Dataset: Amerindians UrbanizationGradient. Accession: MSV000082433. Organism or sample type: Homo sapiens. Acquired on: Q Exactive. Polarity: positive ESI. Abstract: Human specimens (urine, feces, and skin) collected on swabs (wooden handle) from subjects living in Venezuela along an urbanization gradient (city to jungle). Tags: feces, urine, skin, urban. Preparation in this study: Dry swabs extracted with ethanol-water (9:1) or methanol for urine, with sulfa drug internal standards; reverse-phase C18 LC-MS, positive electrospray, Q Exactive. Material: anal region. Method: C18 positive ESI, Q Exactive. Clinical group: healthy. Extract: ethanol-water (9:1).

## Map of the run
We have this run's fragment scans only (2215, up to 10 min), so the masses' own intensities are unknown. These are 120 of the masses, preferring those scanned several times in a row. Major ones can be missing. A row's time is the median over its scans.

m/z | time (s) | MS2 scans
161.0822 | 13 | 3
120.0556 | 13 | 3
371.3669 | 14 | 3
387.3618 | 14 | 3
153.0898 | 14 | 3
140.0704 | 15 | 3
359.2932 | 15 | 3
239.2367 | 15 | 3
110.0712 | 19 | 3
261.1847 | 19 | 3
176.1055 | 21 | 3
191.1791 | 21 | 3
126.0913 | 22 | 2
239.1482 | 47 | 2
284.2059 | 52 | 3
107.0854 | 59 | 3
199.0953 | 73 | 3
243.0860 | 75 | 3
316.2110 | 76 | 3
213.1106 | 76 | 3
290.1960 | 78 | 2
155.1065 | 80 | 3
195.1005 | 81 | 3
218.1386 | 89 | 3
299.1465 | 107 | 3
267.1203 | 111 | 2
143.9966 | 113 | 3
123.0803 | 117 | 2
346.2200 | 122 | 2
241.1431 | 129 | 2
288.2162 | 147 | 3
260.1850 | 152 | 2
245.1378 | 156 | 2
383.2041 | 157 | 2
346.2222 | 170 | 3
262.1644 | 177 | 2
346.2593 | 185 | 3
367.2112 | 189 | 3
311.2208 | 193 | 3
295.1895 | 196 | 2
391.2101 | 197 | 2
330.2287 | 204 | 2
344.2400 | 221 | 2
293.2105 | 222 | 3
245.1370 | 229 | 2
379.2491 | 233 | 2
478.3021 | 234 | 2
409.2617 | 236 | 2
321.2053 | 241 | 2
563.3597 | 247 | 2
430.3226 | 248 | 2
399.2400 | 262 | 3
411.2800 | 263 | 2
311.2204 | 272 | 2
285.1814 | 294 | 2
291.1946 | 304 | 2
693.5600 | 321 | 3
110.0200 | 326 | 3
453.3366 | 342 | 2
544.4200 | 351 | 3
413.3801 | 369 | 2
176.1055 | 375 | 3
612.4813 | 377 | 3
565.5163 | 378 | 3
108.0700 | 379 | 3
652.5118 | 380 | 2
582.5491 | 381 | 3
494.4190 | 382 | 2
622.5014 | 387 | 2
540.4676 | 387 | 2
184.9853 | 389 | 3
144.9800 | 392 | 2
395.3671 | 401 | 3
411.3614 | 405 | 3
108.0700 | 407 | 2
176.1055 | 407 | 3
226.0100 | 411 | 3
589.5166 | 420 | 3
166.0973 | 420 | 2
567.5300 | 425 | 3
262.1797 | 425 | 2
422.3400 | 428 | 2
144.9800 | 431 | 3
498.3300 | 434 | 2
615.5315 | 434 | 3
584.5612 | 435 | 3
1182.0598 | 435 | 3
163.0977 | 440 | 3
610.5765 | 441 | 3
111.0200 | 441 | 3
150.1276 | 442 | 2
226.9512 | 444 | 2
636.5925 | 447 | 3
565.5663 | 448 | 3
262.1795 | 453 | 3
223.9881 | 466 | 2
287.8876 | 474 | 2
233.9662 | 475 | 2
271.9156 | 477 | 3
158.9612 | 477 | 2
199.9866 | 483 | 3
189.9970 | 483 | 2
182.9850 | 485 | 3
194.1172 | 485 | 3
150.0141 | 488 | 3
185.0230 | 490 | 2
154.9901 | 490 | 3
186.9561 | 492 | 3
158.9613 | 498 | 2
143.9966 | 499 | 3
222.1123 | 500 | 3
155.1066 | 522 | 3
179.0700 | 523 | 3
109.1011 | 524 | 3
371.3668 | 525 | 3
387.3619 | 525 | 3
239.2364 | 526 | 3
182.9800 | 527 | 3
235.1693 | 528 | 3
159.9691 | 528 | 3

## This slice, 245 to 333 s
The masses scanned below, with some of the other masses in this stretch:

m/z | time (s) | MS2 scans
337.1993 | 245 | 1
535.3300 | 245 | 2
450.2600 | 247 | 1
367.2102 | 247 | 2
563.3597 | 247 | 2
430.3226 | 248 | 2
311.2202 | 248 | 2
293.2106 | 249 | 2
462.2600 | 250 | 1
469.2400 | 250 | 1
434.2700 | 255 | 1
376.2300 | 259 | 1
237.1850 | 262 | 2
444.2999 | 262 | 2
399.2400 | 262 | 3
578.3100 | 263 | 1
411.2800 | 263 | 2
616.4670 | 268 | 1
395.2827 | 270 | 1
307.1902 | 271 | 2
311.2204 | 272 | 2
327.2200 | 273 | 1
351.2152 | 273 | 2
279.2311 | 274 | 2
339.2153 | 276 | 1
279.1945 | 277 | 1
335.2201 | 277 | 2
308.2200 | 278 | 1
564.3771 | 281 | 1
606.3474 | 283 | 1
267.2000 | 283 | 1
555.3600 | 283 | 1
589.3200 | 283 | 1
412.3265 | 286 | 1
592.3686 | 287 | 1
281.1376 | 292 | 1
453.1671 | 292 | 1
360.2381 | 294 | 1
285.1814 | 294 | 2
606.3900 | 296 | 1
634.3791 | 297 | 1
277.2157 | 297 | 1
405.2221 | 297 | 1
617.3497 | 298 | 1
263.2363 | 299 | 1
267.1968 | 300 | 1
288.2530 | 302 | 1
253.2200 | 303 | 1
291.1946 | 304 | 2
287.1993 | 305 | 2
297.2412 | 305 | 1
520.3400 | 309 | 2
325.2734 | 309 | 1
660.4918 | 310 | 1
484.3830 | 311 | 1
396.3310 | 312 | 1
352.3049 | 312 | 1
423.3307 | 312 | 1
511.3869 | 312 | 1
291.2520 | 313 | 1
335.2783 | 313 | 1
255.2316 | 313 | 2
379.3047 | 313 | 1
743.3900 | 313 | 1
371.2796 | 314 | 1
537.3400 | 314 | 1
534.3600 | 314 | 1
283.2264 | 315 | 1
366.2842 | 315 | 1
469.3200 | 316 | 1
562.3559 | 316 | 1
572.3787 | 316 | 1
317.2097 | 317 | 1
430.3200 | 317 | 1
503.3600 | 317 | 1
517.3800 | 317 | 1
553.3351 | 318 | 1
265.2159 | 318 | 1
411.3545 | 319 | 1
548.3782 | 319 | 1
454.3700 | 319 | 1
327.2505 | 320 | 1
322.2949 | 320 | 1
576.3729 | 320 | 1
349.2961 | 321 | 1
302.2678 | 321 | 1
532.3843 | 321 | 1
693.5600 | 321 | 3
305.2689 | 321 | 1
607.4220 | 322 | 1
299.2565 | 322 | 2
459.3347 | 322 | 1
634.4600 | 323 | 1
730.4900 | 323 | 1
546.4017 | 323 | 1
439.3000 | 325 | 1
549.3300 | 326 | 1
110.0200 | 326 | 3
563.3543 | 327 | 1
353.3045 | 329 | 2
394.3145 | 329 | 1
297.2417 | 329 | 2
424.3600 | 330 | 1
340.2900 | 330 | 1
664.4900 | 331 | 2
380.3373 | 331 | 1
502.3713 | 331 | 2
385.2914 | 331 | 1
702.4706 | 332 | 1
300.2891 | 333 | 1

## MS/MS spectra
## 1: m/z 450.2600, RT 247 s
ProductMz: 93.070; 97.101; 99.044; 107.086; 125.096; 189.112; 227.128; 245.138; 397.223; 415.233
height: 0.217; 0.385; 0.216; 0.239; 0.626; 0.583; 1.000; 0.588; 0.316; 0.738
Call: Small ions: 107.086 C8H11+, 97.101 C7H13+, 93.070 C7H9+. Formula: undetermined. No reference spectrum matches.

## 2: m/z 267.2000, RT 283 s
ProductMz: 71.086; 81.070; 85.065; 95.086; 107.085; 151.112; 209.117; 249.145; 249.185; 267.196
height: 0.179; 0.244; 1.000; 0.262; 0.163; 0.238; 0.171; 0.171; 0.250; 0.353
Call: Formula: undetermined. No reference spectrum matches.

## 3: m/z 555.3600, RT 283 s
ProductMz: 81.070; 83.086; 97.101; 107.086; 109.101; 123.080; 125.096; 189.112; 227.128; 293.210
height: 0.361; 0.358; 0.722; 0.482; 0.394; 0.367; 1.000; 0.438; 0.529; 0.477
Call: Small ions: 109.101 C8H13+, 107.086 C8H11+, 97.101 C7H13+, 83.086 C6H11+, 81.070 C6H9+. Formula: undetermined. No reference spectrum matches.

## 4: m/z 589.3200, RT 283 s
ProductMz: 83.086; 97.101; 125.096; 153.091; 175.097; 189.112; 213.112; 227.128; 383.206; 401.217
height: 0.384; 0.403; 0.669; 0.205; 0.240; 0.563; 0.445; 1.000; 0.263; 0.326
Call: Tentative composition C29H49O12+.
Annotated peaks:
- 83.086 C6H11+
- 97.101 C7H13+
- 153.091 C9H13O2+
- 175.097 C8H15O4+
- 189.112 C9H17O4+
- 213.112 C11H17O4+
- 227.128 C12H19O4+
- 383.206 C20H31O7+
- 401.217 C20H33O8+

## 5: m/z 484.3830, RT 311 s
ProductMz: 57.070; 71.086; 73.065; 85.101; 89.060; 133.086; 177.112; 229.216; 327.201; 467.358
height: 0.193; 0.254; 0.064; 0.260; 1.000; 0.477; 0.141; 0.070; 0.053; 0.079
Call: Tentatively CCCCCCCCCCOCCOCCOCCOCCOCCOCCOCCO or a related isomer (C24H50O8, [M+NH4]+). Class: Organooxygen compounds.
Annotated peaks:
- 57.070 C4H9+
- 71.086 C5H11+
- 73.065 C4H9O+
- 85.101 C6H13+
- 89.060 C4H9O2+
- 177.112 C8H17O4+
- 229.216 C14H29O2+
- 327.201 C14H31O8+
- 467.358 C24H51O8+

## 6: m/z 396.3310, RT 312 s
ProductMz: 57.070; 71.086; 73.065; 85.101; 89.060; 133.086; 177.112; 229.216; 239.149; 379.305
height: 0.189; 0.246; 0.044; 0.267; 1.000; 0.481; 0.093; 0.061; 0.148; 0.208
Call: Tentatively 2-[2-[2-[2-(2-decoxyethoxy)ethoxy]ethoxy]ethoxy]ethanol, CCCCCCCCCCOCCOCCOCCOCCOCCO or a related isomer (C20H42O6, [M+NH4]+).
Annotated peaks:
- 57.070 C4H9+
- 71.086 C5H11+
- 73.065 C4H9O+
- 85.101 C6H13+
- 89.060 C4H9O2+
- 177.112 C8H17O4+
- 239.149 C10H23O6+
- 379.305 C20H43O6+

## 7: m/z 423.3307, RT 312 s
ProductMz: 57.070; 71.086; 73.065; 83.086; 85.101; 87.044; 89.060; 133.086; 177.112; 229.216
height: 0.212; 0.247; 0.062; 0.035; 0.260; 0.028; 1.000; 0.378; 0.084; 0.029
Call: Tentatively CCCCCCCCCCOCCOCCOCCOCCOCCOCCO or a related isomer (C22H46O7, [M+H]+).
Annotated peaks:
- 57.070 C4H9+
- 71.086 C5H11+
- 73.065 C4H9O+
- 85.101 C6H13+
- 89.060 C4H9O2+
- 177.112 C8H17O4+

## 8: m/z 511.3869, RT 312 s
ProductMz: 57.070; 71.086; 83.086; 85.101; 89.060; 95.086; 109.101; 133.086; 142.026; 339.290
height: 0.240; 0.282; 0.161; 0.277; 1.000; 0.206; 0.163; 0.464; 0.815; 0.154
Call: Likely formula C26H54O9 ([M+H]+, ion C26H55O9+).
Possible structures for C26H54O9 [M+H]+ (probability):
- 43% CCCCCCCCCCOCCOCCOCCOCCOCCOCCOCCOCCO
- 57% not listed
Annotated peaks:
- 57.070 C4H9+
- 71.086 C5H11+
- 83.086 C6H11+
- 85.101 C6H13+
- 89.060 C4H9O2+
- 95.086 C7H11+
- 109.101 C8H13+
- 142.026 C6H6O4+•

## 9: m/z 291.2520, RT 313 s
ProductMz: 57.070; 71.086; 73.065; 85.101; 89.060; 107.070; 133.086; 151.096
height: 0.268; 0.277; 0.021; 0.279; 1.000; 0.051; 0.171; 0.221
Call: Tentatively 2-[2-(2-decoxyethoxy)ethoxy]ethanol, CCCCCCCCCCOCCOCCOCCO or a related isomer (C16H34O4, [M+H]+). Class: Organooxygen compounds.
Annotated peaks:
- 57.070 C4H9+
- 71.086 C5H11+
- 85.101 C6H13+
- 107.070 C4H11O3+
- 151.096 C6H15O4+

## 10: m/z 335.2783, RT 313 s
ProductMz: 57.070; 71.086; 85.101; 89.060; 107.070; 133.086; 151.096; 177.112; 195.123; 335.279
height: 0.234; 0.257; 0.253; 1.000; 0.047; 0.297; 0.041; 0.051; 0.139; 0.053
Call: Tentatively 2-[2-[2-(2-decoxyethoxy)ethoxy]ethoxy]ethanol, CCCCCCCCCCOCCOCCOCCOCCO or a related isomer (C18H38O5, [M+H]+).
Annotated peaks:
- 57.070 C4H9+
- 71.086 C5H11+
- 85.101 C6H13+
- 107.070 C4H11O3+
- 151.096 C6H15O4+
- 195.123 C8H19O5+
- 335.279 C18H39O5+ (precursor)

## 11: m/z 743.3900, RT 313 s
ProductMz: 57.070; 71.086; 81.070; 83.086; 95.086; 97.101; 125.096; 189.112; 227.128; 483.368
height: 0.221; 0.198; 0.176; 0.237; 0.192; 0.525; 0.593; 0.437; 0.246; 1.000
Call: Small ions: 97.101 C7H13+, 95.086 C7H11+, 83.086 C6H11+, 81.070 C6H9+, 71.086 C5H11+, 57.070 C4H9+. Tentative formulas, best first: C30H63O20+, score 0.21. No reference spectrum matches.

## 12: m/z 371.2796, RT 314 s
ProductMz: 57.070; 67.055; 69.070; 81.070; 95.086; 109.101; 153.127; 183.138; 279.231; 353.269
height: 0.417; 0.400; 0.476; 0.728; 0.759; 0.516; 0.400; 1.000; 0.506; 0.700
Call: Tentatively the lipid MG 18:2;O (C21H38O5, [M+H]+).
Annotated peaks:
- 57.070 C4H9+
- 67.055 C5H7+
- 69.070 C5H9+
- 81.070 C6H9+
- 95.086 C7H11+
- 109.101 C8H13+
- 153.127 C10H17O+
- 183.138 C11H19O2+
- 279.231 C18H31O2+
- 353.269 C21H37O4+

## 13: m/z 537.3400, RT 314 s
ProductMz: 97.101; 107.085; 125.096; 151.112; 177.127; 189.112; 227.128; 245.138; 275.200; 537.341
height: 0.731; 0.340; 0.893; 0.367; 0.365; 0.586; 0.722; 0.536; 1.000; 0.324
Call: Tentative formulas, best first: C30H49O8+, score 0.74; C28H50NaO8+, score 0.12. Top candidate: [M+H]+ of C30H48O8. If C30H49O8+: peaks explained: 275.200 C18H27O2+, 245.138 C12H21O5+, 227.128 C12H19O4+, 189.112 C9H17O4+, 177.127 C12H17O+, 151.112 C10H15O+, 107.085 C8H11+, 97.101 C7H13+. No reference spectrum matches.

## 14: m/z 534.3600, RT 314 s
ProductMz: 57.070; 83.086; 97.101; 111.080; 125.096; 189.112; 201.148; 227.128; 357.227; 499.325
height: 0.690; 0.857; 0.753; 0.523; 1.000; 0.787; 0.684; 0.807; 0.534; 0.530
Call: Likely formula C27H48O9 ([M+NH4]+, ion C27H52NO9+). This scan alone may not settle the call.
Annotated peaks:
- 57.070 C4H9+
- 83.086 C6H11+
- 97.101 C7H13+
- 111.080 C7H11O+
- 189.112 C9H17O4+
- 201.148 C11H21O3+
- 227.128 C12H19O4+
- 357.227 C19H33O6+
- 499.325 C27H47O8+

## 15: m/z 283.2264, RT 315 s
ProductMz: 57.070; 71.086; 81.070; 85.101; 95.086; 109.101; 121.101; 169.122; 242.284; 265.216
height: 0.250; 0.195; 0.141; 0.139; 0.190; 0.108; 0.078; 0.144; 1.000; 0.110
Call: Composition C17H31O3+; not identified further. This scan alone may not settle the call.
Annotated peaks:
- 57.070 C4H9+
- 71.086 C5H11+
- 81.070 C6H9+
- 85.101 C6H13+
- 95.086 C7H11+
- 109.101 C8H13+
- 169.122 C10H17O2+
- 265.216 C17H29O2+

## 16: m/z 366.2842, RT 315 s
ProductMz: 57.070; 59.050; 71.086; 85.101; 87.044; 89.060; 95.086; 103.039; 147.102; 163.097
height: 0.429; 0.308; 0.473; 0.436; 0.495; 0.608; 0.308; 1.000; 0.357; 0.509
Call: Tentatively 2-[2-[2-(2-decoxyethoxy)ethoxy]ethoxy]acetic acid, CCCCCCCCCCOCCOCCOCCOCC(=O)O or a related isomer (C18H36O6, [M+NH4]+).
Possible structures for C18H36O6 [M+NH4]+ (probability):
- 38% 2-[2-[2-(2-decoxyethoxy)ethoxy]ethoxy]acetic acid, CCCCCCCCCCOCCOCCOCCOCC(=O)O
- 62% not listed
Annotated peaks:
- 57.070 C4H9+
- 59.050 C3H7O+
- 71.086 C5H11+
- 85.101 C6H13+
- 87.044 C4H7O2+
- 89.060 C4H9O2+
- 95.086 C7H11+
- 103.039 C4H7O3+
- 147.102 C7H15O3+
- 163.097 C7H15O4+

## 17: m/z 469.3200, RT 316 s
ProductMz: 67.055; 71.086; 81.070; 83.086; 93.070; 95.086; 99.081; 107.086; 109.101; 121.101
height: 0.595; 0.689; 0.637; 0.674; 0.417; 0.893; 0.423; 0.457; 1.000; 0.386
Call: Small ions: 109.101 C8H13+, 107.086 C8H11+, 95.086 C7H11+, 93.070 C7H9+, 83.086 C6H11+, 81.070 C6H9+, 71.086 C5H11+, 67.055 C5H7+. Formula: undetermined. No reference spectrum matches.

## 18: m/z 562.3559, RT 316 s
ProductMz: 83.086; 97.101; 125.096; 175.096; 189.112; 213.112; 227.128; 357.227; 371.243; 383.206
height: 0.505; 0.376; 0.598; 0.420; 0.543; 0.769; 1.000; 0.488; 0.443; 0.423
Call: Tentative composition C28H52NO10+.
Annotated peaks:
- 83.086 C6H11+
- 97.101 C7H13+
- 175.096 C8H15O4+
- 189.112 C9H17O4+
- 213.112 C11H17O4+
- 227.128 C12H19O4+
- 357.227 C19H33O6+
- 371.243 C20H35O6+

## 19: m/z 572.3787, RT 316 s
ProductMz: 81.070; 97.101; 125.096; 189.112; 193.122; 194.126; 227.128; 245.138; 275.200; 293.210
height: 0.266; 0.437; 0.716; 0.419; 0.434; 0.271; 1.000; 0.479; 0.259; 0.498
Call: Likely formula C30H50O9 ([M+NH4]+, ion C30H54NO9+). This scan alone may not settle the call.
Annotated peaks:
- 81.070 C6H9+
- 97.101 C7H13+
- 189.112 C9H17O4+
- 193.122 C12H17O2+
- 227.128 C12H19O4+
- 245.138 C12H21O5+
- 275.200 C18H27O2+
- 293.210 C18H29O3+

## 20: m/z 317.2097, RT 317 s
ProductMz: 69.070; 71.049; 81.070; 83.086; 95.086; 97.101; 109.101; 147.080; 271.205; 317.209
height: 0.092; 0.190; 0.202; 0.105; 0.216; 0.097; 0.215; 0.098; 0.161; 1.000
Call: Composition C20H29O3+; not identified further. Class: Prenol lipids. This scan alone may not settle the call.
Annotated peaks:
- 69.070 C5H9+
- 71.049 C4H7O+
- 81.070 C6H9+
- 83.086 C6H11+
- 95.086 C7H11+
- 97.101 C7H13+
- 109.101 C8H13+
- 147.080 C10H11O+
- 271.205 C19H27O+
- 317.209 C20H29O3+ (precursor)

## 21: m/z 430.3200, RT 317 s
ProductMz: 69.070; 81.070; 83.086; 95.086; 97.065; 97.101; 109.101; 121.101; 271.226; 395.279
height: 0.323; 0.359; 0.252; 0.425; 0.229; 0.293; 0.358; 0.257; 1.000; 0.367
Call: Small ions: 109.101 C8H13+, 97.101 C7H13+, 95.086 C7H11+, 83.086 C6H11+, 81.070 C6H9+, 69.070 C5H9+. Formula: undetermined. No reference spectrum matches.

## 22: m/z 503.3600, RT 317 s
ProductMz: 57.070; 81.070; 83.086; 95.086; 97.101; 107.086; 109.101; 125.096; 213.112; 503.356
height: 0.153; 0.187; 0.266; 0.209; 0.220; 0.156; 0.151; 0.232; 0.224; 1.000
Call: Small ions: 109.101 C8H13+, 107.086 C8H11+, 97.101 C7H13+, 95.086 C7H11+, 83.086 C6H11+, 81.070 C6H9+, 57.070 C4H9+. Tentative formulas, best first: C27H51O8+, score 0.18. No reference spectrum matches. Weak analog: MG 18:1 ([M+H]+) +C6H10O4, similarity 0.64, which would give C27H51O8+.

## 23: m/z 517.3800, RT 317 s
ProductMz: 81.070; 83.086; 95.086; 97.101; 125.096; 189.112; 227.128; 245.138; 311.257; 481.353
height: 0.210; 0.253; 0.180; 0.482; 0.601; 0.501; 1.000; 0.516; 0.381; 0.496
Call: Small ions: 97.101 C7H13+, 95.086 C7H11+, 83.086 C6H11+, 81.070 C6H9+. Formula: undetermined. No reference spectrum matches.

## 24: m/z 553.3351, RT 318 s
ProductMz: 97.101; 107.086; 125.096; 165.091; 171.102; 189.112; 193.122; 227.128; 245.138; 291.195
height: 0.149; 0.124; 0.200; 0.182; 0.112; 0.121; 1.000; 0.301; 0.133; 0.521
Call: Tentative composition C28H50NaO9+.
Annotated peaks:
- 97.101 C7H13+
- 107.086 C8H11+
- 165.091 C10H13O2+
- 171.102 C9H15O3+
- 189.112 C9H17O4+
- 193.122 C12H17O2+
- 227.128 C12H19O4+
- 245.138 C12H21O5+

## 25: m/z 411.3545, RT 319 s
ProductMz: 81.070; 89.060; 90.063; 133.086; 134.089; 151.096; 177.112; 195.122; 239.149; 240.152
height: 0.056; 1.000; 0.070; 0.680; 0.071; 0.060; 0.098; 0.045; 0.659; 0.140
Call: Small ions: 89.060 C4H9O2+, 81.070 C6H9+. Formula: undetermined. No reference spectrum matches.

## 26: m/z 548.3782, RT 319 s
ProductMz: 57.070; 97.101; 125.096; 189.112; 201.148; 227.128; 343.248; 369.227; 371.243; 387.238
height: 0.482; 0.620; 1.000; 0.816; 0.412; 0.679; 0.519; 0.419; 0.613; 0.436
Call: Tentative composition C28H54NO9+.
Annotated peaks:
- 57.070 C4H9+
- 97.101 C7H13+
- 189.112 C9H17O4+
- 201.148 C11H21O3+
- 227.128 C12H19O4+
- 343.248 C19H35O5+
- 371.243 C20H35O6+
- 387.238 C20H35O7+

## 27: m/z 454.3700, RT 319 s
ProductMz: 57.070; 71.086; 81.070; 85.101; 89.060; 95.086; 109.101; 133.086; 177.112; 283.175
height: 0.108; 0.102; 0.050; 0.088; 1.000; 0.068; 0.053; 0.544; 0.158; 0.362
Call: Tentatively CCCCCCCCCCCOCCOCCOCCOCCOCCOCCO or a related isomer (C23H48O7, [M+NH4]+).
Annotated peaks:
- 57.070 C4H9+
- 71.086 C5H11+
- 81.070 C6H9+
- 85.101 C6H13+
- 89.060 C4H9O2+
- 95.086 C7H11+
- 109.101 C8H13+
- 177.112 C8H17O4+
- 283.175 C12H27O7+

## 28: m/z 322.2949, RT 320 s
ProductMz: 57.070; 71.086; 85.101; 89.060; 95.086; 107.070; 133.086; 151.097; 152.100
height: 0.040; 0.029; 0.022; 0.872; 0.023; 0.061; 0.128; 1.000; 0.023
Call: [M+NH4]+ of C17H36O4; probably 2-[2-(2-undecoxyethoxy)ethoxy]ethanol, CCCCCCCCCCCOCCOCCOCCO or a near isomer. Class: Organooxygen compounds.
Annotated peaks:
- 107.070 C4H11O3+
- 151.097 C6H15O4+

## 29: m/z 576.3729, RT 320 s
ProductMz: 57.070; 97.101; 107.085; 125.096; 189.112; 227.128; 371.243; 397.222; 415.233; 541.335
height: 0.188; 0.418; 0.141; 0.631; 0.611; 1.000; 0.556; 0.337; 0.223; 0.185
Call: Tentative composition C29H54NO10+.
Annotated peaks:
- 57.070 C4H9+
- 97.101 C7H13+
- 107.085 C8H11+
- 189.112 C9H17O4+
- 227.128 C12H19O4+
- 371.243 C20H35O6+
- 415.233 C21H35O8+
- 541.335 C29H49O9+

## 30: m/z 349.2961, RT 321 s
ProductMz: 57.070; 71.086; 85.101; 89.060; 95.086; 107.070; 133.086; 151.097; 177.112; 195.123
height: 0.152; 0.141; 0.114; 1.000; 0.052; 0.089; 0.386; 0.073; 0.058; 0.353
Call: Tentatively 2-[2-[2-(2-undecoxyethoxy)ethoxy]ethoxy]ethanol, CCCCCCCCCCCOCCOCCOCCOCCO or a related isomer (C19H40O5, [M+H]+). Class: Organooxygen compounds.
Annotated peaks:
- 57.070 C4H9+
- 71.086 C5H11+
- 85.101 C6H13+
- 95.086 C7H11+
- 107.070 C4H11O3+
- 151.097 C6H15O4+
- 195.123 C8H19O5+

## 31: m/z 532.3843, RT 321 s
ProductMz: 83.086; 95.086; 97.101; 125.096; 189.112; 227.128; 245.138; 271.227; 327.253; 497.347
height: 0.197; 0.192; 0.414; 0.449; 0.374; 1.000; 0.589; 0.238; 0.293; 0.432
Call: Tentative composition C28H54NO8+.
Annotated peaks:
- 83.086 C6H11+
- 95.086 C7H11+
- 97.101 C7H13+
- 189.112 C9H17O4+
- 227.128 C12H19O4+
- 245.138 C12H21O5+
- 271.227 C16H31O3+
- 327.253 C19H35O4+
- 497.347 C28H49O7+

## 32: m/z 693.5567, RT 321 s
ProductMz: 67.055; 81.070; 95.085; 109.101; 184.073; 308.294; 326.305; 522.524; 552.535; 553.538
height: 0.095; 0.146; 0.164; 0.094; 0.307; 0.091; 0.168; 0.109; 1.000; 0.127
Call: Tentative composition C37H78N2O7P+. This scan alone may not settle the call.
Annotated peaks:
- 67.055 C5H7+
- 81.070 C6H9+
- 95.085 C7H11+
- 109.101 C8H13+
- 184.073 C5H15NO4P+
- 308.294 C20H38NO+
- 326.305 C20H40NO2+
- 522.524 C34H68NO2+
- 552.535 C35H70NO3+

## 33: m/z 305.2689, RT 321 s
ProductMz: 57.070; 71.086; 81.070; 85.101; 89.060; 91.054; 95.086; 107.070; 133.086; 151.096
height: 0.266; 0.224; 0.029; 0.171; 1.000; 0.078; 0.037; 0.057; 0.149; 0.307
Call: Comes out with scan 28, and together they fit one molecule, C17H36O4, as [M+NH4]+ there and [M+H]+ here. Tentatively 2-[2-(2-undecoxyethoxy)ethoxy]ethanol, CCCCCCCCCCCOCCOCCOCCO or a related isomer (C17H36O4, [M+H]+). Class: Organooxygen compounds.
Annotated peaks:
- 57.070 C4H9+
- 71.086 C5H11+
- 85.101 C6H13+
- 91.054 C7H7+
- 107.070 C4H11O3+
- 151.096 C6H15O4+

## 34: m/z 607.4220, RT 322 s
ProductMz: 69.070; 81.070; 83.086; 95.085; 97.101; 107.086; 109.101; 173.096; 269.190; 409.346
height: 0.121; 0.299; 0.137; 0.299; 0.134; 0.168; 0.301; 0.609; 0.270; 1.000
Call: Likely formula C35H58O8 ([M+H]+, ion C35H59O8+).
Annotated peaks:
- 69.070 C5H9+
- 81.070 C6H9+
- 83.086 C6H11+
- 95.085 C7H11+
- 97.101 C7H13+
- 107.086 C8H11+
- 109.101 C8H13+
- 173.096 C12H13O+
- 269.190 C19H25O+
- 409.346 C29H45O+

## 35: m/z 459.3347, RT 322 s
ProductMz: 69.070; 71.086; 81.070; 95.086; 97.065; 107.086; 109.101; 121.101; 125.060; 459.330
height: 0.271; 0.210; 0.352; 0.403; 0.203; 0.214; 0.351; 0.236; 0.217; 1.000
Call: Small ions: 109.101 C8H13+, 107.086 C8H11+, 95.086 C7H11+, 81.070 C6H9+, 71.086 C5H11+, 69.070 C5H9+. Formula: undetermined. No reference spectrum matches.

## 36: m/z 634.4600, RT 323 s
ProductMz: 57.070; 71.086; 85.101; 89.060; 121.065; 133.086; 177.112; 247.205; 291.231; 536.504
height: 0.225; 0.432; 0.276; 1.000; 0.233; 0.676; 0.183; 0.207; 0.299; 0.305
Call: Small ions: 89.060 C4H9O2+, 85.101 C6H13+, 71.086 C5H11+, 57.070 C4H9+. Formula: undetermined. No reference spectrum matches.

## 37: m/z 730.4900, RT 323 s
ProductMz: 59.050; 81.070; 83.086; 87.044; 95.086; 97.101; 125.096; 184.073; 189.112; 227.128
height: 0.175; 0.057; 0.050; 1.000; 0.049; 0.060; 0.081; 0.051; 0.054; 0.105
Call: Small ions: 97.101 C7H13+, 87.044 C4H7O2+, 81.070 C6H9+, 59.050 C3H7O+. Tentative formulas, best first: C42H68NO9+, score 0.26. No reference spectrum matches.

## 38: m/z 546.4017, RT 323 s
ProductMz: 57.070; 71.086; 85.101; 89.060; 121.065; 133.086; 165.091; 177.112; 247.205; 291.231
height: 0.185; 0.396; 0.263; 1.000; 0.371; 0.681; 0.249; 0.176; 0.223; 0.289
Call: Tentatively CCCCCCCCCc1ccc(OCCOCCOCCOCCOCCOCCOCCO)cc1 (C29H52O8, [M+NH4]+). Class: Phenol ethers.
Possible structures for C29H52O8 [M+NH4]+ (probability):
- 52% CCCCCCCCCc1ccc(OCCOCCOCCOCCOCCOCCOCCO)cc1
- 9% CCCCCCC(C)(C)c1ccc(OCCOCCOCCOCCOCCOCCOCCO)cc1
- 4% CCC(C)CCC(CC)c1ccc(OCCOCCOCCOCCOCCOCCOCCO)cc1
- 35% not listed
Annotated peaks:
- 57.070 C4H9+
- 71.086 C5H11+
- 85.101 C6H13+
- 121.065 C8H9O+
- 165.091 C10H13O2+
- 247.205 C17H27O+
- 291.231 C19H31O2+

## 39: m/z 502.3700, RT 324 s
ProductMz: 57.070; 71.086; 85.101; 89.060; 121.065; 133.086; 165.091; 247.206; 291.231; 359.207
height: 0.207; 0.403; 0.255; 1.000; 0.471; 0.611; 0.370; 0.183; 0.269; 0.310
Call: Likely formula C27H48O7 ([M+NH4]+, ion C27H52NO7+).
Possible structures for C27H48O7 [M+NH4]+ (probability):
- 21% CCCCCCC(C)(C)c1ccc(OCCOCCOCCOCCOCCOCCO)cc1
- 14% CCCCCCCCCc1ccc(OCCOCCOCCOCCOCCOCCO)cc1
- 65% not listed
Annotated peaks:
- 57.070 C4H9+
- 71.086 C5H11+
- 85.101 C6H13+
- 121.065 C8H9O+
- 165.091 C10H13O2+
- 247.206 C17H27O+
- 359.207 C18H31O7+

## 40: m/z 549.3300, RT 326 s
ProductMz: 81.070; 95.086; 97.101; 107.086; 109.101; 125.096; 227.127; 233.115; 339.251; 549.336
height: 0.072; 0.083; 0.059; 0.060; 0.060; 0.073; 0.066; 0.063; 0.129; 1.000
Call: Small ions: 109.101 C8H13+, 107.086 C8H11+, 97.101 C7H13+, 95.086 C7H11+, 81.070 C6H9+. Formula: undetermined. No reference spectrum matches.

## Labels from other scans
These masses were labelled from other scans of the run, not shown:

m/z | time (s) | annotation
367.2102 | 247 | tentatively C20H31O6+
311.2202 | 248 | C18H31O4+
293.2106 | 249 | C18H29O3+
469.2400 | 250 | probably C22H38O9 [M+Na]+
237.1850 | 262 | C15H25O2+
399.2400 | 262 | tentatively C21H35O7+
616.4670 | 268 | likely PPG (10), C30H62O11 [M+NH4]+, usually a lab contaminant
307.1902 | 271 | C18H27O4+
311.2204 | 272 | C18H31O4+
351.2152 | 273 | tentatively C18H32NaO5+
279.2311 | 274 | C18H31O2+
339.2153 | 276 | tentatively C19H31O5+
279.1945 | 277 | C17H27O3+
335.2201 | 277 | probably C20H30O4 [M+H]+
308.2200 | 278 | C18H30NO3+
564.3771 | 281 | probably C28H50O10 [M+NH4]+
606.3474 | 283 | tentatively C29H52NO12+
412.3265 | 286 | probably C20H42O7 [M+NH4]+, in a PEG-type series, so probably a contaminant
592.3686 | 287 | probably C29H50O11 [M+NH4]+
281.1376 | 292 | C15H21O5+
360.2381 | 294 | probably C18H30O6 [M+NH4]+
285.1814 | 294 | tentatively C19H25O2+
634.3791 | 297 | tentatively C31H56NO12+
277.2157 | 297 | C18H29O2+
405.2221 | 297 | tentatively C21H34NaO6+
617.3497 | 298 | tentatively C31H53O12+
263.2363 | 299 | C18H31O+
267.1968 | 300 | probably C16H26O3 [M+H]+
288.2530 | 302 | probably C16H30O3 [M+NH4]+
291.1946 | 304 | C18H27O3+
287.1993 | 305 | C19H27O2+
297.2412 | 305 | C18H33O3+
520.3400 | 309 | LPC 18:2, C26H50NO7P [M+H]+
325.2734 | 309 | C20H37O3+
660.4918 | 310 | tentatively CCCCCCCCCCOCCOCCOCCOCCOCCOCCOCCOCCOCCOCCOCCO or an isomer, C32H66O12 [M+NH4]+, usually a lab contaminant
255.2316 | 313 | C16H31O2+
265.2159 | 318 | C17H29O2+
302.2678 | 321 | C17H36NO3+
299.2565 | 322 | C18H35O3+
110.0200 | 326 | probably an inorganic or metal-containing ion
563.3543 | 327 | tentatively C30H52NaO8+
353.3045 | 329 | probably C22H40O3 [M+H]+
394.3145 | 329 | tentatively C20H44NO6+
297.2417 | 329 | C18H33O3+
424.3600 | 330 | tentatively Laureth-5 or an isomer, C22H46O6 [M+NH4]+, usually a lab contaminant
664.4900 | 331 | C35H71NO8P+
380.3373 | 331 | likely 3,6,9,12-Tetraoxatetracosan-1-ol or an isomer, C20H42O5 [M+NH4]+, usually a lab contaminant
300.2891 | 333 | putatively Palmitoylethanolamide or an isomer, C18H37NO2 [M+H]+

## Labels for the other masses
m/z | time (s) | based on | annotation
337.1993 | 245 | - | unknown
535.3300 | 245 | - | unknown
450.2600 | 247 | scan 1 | unknown
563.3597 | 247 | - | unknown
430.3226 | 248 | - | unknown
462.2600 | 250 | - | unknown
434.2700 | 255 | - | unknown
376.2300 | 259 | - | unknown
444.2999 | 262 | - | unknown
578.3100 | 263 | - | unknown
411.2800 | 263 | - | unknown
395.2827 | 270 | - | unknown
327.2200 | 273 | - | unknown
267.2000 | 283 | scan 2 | unknown
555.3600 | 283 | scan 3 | unknown
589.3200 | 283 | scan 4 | tentatively C29H49O12+
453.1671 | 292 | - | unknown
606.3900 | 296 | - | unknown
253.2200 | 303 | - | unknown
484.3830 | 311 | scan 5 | tentatively CCCCCCCCCCOCCOCCOCCOCCOCCOCCOCCO or an isomer, C24H50O8 [M+NH4]+, usually a lab contaminant
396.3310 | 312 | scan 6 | tentatively 2-[2-[2-[2-(2-decoxyethoxy)ethoxy]ethoxy]ethoxy]ethanol or an isomer, C20H42O6 [M+NH4]+, usually a lab contaminant
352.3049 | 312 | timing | probably [M+NH4]+ of the molecule that gives 335.2783 (C18H38O5), usually a lab contaminant
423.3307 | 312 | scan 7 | tentatively CCCCCCCCCCOCCOCCOCCOCCOCCOCCO or an isomer, C22H46O7 [M+H]+, usually a lab contaminant
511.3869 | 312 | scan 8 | probably C26H54O9 [M+H]+
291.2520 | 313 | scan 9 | tentatively 2-[2-(2-decoxyethoxy)ethoxy]ethanol or an isomer, C16H34O4 [M+H]+, usually a lab contaminant
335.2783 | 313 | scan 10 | tentatively 2-[2-[2-(2-decoxyethoxy)ethoxy]ethoxy]ethanol or an isomer, C18H38O5 [M+H]+, usually a lab contaminant
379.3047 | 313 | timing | probably [M+H]+ of the molecule that gives 396.3310 (C20H42O6), usually a lab contaminant
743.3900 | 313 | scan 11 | unknown
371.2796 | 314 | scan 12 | tentatively MG 18:2;O, C21H38O5 [M+H]+
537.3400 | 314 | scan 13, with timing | probably [M+H-H2O]+ of the molecule that gives 572.3787 (C30H50O9)
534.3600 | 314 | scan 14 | probably C27H48O9 [M+NH4]+
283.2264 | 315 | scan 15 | probably C17H31O3+
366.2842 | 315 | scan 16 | tentatively 2-[2-[2-(2-decoxyethoxy)ethoxy]ethoxy]acetic acid or an isomer, C18H36O6 [M+NH4]+, usually a lab contaminant
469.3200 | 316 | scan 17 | unknown
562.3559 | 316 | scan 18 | tentatively C28H52NO10+
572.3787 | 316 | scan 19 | probably C30H50O9 [M+NH4]+
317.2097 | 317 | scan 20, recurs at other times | probably C20H29O3+ (perhaps background, or a peak's tail)
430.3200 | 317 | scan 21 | unknown
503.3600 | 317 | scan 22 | unknown
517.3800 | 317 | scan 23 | unknown
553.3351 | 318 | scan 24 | tentatively C28H50NaO9+
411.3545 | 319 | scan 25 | unknown
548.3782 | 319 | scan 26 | tentatively C28H54NO9+
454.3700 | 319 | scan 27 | tentatively CCCCCCCCCCCOCCOCCOCCOCCOCCOCCO or an isomer, C23H48O7 [M+NH4]+, usually a lab contaminant
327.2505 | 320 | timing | probably [M+Na]+ of the molecule that gives 322.2949 (likely 2-[2-(2-undecoxyethoxy)ethoxy]ethanol or an isomer), usually a lab contaminant
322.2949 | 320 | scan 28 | likely 2-[2-(2-undecoxyethoxy)ethoxy]ethanol or an isomer, C17H36O4 [M+NH4]+, usually a lab contaminant
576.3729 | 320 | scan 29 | tentatively C29H54NO10+
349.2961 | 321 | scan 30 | tentatively 2-[2-[2-(2-undecoxyethoxy)ethoxy]ethoxy]ethanol or an isomer, C19H40O5 [M+H]+, usually a lab contaminant
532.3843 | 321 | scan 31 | tentatively C28H54NO8+
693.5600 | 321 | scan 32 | tentatively C37H78N2O7P+
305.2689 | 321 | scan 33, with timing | probably [M+H]+ of the molecule that gives 322.2949 (likely 2-[2-(2-undecoxyethoxy)ethoxy]ethanol or an isomer), usually a lab contaminant
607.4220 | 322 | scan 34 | probably C35H58O8 [M+H]+
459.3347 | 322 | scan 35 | unknown
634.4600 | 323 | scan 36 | unknown
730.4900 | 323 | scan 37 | unknown
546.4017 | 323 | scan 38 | tentatively CCCCCCCCCc1ccc(OCCOCCOCCOCCOCCOCCOCCO)cc1, C29H52O8 [M+NH4]+, usually a lab contaminant
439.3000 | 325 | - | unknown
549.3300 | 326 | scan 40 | unknown
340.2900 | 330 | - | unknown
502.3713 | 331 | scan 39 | probably C27H48O7 [M+NH4]+
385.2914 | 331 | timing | probably [M+Na]+ of the molecule that gives 380.3373 (likely 3,6,9,12-Tetraoxatetracosan-1-ol or an isomer), usually a lab contaminant
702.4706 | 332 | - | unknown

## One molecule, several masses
- At 312 s, 2 masses probably come from one molecule, tentatively 2-[2-[2-[2-(2-decoxyethoxy)ethoxy]ethoxy]ethoxy]ethanol or an isomer (C20H42O6), usually a lab contaminant: 396.3310 [M+NH4]+ and 379.3047 [M+H]+.
- At 313 s, 2 masses probably come from one molecule, tentatively 2-[2-[2-(2-decoxyethoxy)ethoxy]ethoxy]ethanol or an isomer (C18H38O5), usually a lab contaminant: 335.2783 [M+H]+ and 352.3049 [M+NH4]+.
- At 316 s, 2 masses probably come from one molecule, C30H50O9: 572.3787 [M+NH4]+ and 537.3400 [M+H-H2O]+.
- At 320 s, 3 masses probably come from one molecule, likely 2-[2-(2-undecoxyethoxy)ethoxy]ethanol or an isomer (C17H36O4), usually a lab contaminant: 322.2949 [M+NH4]+, 305.2689 [M+H]+ and 327.2505 [M+Na]+.
- At 331 s, 2 masses probably come from one molecule, likely 3,6,9,12-Tetraoxatetracosan-1-ol or an isomer (C20H42O5), usually a lab contaminant: 380.3373 [M+NH4]+ and 385.2914 [M+Na]+.